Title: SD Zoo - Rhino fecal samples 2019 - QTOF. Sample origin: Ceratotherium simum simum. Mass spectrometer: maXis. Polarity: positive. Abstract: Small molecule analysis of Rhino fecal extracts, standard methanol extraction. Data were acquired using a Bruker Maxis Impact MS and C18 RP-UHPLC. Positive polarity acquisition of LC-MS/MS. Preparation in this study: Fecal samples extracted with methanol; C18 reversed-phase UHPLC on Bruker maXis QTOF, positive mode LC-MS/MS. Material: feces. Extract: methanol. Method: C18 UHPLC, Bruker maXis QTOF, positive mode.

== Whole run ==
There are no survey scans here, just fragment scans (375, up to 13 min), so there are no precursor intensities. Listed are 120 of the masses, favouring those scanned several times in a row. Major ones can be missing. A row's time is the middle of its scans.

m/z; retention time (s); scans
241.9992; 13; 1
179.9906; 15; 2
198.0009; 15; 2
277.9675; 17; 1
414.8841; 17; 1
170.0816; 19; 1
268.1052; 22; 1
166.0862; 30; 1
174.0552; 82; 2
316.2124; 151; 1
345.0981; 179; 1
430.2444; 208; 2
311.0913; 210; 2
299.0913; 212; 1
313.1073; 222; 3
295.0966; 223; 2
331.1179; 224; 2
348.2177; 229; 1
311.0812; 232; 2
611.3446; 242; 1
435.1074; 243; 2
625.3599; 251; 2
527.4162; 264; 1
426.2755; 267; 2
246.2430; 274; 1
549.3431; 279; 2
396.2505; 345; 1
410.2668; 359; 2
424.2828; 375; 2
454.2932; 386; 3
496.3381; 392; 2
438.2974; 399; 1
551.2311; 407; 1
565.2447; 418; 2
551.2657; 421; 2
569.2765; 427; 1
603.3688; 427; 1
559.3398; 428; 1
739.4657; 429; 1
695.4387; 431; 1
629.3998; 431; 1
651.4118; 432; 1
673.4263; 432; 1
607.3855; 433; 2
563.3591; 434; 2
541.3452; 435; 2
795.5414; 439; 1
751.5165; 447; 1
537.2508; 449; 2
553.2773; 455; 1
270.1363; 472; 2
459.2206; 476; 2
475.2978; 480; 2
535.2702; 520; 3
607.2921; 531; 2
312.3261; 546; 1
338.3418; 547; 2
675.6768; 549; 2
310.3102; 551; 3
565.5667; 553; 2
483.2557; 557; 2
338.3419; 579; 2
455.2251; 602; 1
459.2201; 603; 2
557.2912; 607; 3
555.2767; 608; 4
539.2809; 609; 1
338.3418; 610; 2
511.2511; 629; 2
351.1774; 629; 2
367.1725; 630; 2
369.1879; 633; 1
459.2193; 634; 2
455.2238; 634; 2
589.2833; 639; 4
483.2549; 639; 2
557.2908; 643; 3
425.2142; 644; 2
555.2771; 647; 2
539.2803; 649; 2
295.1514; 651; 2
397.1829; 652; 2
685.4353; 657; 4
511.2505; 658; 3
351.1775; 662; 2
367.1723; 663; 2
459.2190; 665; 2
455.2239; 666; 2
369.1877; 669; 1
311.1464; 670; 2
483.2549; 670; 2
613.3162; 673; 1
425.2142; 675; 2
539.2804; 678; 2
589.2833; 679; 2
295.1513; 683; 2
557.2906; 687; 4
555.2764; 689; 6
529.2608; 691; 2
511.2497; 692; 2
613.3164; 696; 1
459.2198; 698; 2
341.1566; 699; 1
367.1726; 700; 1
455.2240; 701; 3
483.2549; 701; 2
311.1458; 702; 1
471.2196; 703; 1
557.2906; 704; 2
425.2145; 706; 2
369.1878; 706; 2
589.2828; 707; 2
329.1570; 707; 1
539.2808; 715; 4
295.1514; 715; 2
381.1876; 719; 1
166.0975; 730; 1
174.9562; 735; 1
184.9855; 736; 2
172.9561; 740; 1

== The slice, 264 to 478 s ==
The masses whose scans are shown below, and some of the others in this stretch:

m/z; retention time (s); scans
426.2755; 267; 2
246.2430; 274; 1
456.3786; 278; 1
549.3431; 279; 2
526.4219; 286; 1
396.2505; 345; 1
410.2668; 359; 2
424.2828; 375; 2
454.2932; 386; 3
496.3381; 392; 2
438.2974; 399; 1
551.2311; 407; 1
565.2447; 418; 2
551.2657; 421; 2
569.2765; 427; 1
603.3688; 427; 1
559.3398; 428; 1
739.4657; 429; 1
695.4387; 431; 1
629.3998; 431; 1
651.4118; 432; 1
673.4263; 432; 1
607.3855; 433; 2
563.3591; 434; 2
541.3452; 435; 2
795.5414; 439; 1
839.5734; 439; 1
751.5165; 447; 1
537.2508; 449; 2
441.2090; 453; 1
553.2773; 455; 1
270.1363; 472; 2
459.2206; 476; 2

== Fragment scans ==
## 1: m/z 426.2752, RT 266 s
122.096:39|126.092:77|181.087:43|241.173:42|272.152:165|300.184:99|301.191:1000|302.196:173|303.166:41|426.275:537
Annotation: Best ion formula, uncertain: C25H36N3O3+. (p = 0.69).
Assigned peaks:
- 126.092 = C7H12NO+
- 301.191 = C18H25N2O2+
- 426.275 = C25H36N3O3+ (precursor)

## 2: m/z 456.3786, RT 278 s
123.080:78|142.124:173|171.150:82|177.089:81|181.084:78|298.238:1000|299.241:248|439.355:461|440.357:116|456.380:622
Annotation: C25H50N3O4+; most likely C25H49N3O4 as [M+H]+. No structure assigned. (p = 0.80). Likely class: Fatty Acyls. This scan alone may not settle the call.
Assigned peaks:
- 123.080 = C8H11O+
- 142.124 = C8H16NO+
- 171.150 = C9H19N2O+
- 298.238 = C17H32NO3+
- 439.355 = C25H47N2O4+ (NH3 lost)
- 456.380 = C25H50N3O4+ (precursor)

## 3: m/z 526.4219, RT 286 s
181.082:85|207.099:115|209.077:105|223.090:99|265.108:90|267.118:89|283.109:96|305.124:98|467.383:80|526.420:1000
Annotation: Best ion formula, uncertain: C29H56N3O5+. This scan alone may not settle the call.

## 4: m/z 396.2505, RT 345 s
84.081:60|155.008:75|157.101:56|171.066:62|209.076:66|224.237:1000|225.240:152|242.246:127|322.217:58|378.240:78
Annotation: C18H39NO6P+; most likely C18H38NO6P as [M+H]+. No structure assigned. (p = 0.79).
Assigned peaks:
- 84.081 = C5H10N+
- 157.101 = C12H13+
- 224.237 = C15H30N+
- 242.246 = C15H32NO+
- 322.217 = C15H33NO4P+ (C3H6O2 lost)
- 378.240 = C18H37NO5P+ (H2O lost)

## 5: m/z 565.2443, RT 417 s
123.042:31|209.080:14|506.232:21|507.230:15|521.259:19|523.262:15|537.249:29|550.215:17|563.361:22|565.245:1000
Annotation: C33H33N4O5+; most likely C33H32N4O5 as [M+H]+. No structure assigned. This scan alone may not settle the call. (p = 0.73).
Assigned peaks:
- 507.230 = C32H31N2O4+ (CH2N2O lost)
- 521.259 = C32H33N4O3+ (CO2 lost)
- 537.249 = C32H33N4O4+ (CO lost)
- 565.245 = C33H33N4O5+ (precursor)
Possible structures for C33H32N4O5 [M+H]+ (probability):
- C=CC1=C(C)c2nc1cc1[nH]c(cc3nc(cc4[nH]c([o+]2)c(C=C)c4C)C(C)=C3CCC(=O)O)c(CCC(=O)[O-])c1C (0.16)
- C=Cc1c(C)c2cc3nc(c4c5nc(cc6[nH]c(cc1[nH]2)c(C)c6CC)C(C)=C5C(=O)OC(=O)C4)C(CCC(=O)O)C3 (0.03)
- something else (0.81)

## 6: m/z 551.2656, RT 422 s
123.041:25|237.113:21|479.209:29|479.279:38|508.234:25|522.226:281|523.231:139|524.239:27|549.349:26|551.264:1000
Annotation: C33H35N4O4+; most likely C33H34N4O4 as [M+H]+. No structure assigned. (p = 0.71). Likely class: Tetrapyrroles and derivatives. This scan alone may not settle the call.
Assigned peaks:
- 479.209 = C29H27N4O3+ (C4H8O lost)
- 479.279 = C31H35N4O+ (C2O3 lost)
- 551.264 = C33H35N4O4+ (precursor)
Possible structures for C33H34N4O4 [M+H]+ (probability):
- CCCC1=C(C)c2cc3nc(cc4[nH]c(cc5[nH]c6c(c1n2)C(=O)OC(=O)c6c5C)C(CC)C4C)C(C(C)=O)=C3C (0.12)
- CCC1=C(C)C2=NC1=CC1=NC3=C(C(=O)OC(=O)C3=C1C)C1=NC(=CC3=NC(=C2)C(CC)=C3C)C(C)C1CCCO (in silico) (0.03)
- something else (0.85)

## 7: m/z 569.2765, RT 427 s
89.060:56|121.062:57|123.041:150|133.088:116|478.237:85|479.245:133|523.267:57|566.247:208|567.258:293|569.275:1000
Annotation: Best ion formula, uncertain: C33H37N4O5+. (p = 0.55).
Assigned peaks:
- 479.245 = C30H31N4O2+ (C3H6O3 lost)
- 523.267 = C32H35N4O3+ (CH2O2 lost)
- 569.275 = C33H37N4O5+ (precursor)

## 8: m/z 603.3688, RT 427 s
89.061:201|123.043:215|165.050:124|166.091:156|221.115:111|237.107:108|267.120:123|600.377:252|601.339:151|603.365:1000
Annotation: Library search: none. No formula scored well. Low-mass fragments fit 89.061 C4H9O2+. Often a marker: 89.061 (polyethylene glycol unit); isomers are possible.

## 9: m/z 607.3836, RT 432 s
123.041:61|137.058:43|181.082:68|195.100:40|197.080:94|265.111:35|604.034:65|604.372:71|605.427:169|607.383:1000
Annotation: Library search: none. No formula scored well.

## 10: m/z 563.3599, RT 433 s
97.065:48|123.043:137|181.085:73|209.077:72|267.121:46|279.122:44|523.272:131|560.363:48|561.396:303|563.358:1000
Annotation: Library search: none. No formula scored well.

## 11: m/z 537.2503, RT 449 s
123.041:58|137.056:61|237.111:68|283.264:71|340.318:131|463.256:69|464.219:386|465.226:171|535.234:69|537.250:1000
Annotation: C32H33N4O4+; most likely C32H32N4O4 as [M+H]+. No structure assigned. This scan alone may not settle the call. (p = 0.75).
Assigned peaks:
- 464.219 = C31H30NO3+ (CH3N3O lost)
- 465.226 = C29H29N4O2+ (C3H4O2 lost)
- 537.250 = C32H33N4O4+ (precursor)
Possible structures for C32H32N4O4 [M+H]+ (probability):
- C=Cc1c(C)c2cc3nc(cc4[nH]c(cc5nc(cc1[nH]2)C(C)=C5CC)c(C)c4C(=O)O)C(CCC(=O)O)=C3C (0.08)
- CCC1=C(C)C2=CC3=NC(=CC4=NC(=CC5=NC(=CC1=N2)C(C)=C5)C(C)=C4CCC(=O)O)C(CCC(=O)O)=C3C (0.04)
- something else (0.88)

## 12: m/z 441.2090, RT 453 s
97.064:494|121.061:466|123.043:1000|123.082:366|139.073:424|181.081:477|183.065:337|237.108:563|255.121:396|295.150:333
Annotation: C20H34NaO9+; most likely C20H34O9 as [M+Na]+. No structure assigned. This scan alone may not settle the call. (p = 0.80).
Assigned peaks:
- 97.064 = C6H9O+
- 139.073 = C6H12NaO2+

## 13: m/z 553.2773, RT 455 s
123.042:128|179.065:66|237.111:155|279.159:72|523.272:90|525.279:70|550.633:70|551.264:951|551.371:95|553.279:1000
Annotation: Best ion formula, uncertain: C30H42NaO8+.

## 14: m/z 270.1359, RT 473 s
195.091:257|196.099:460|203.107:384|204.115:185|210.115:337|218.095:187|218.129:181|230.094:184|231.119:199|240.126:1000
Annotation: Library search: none. No formula scored well. Precursor loses CH2O to 240.126, C2H4O2 to 210.115.

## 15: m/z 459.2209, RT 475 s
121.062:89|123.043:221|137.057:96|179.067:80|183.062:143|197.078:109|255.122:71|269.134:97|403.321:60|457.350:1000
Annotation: Likely magnesium adduct ion: MgC16H38N3O8Cl+. (p = 0.85)

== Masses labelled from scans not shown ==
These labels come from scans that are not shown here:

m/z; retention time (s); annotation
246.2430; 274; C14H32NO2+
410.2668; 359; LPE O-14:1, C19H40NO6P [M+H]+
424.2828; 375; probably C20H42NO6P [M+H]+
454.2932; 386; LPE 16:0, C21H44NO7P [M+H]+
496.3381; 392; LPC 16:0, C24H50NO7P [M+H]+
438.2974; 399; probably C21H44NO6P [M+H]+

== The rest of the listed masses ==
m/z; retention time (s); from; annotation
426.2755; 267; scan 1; tentatively C25H36N3O3+
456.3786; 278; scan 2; probably C25H49N3O4 [M+H]+
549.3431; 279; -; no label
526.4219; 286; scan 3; tentatively C29H56N3O5+
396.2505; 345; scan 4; probably C18H38NO6P [M+H]+
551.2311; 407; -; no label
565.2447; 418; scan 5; probably C33H32N4O5 [M+H]+
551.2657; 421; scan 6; probably C33H34N4O4 [M+H]+
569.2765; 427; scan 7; tentatively C33H37N4O5+
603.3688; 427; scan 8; no label
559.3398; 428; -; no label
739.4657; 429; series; likely a PEG-type polymer or detergent, one of a series 44.026 Da apart in neutral mass
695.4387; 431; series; likely a PEG-type polymer or detergent, one of a series 44.026 Da apart in neutral mass
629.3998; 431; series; likely a PEG-type polymer or detergent, one of a series 44.026 Da apart in neutral mass
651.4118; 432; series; likely a PEG-type polymer or detergent, one of a series 44.026 Da apart in neutral mass
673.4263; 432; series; likely a PEG-type polymer or detergent, one of a series 44.026 Da apart in neutral mass
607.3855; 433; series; likely a PEG-type polymer or detergent, one of a series 44.026 Da apart in neutral mass
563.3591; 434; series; likely a PEG-type polymer or detergent, one of a series 44.026 Da apart in neutral mass
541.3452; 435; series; likely a PEG-type polymer or detergent, one of a series 44.026 Da apart in neutral mass
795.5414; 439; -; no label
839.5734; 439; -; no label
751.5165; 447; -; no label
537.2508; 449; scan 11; probably C32H32N4O4 [M+H]+
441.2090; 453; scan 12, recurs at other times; probably C20H34O9 [M+Na]+ (perhaps background, or a peak's tail)
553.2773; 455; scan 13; tentatively C30H42NaO8+
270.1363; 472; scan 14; no label
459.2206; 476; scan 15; probably a magnesium adduct ion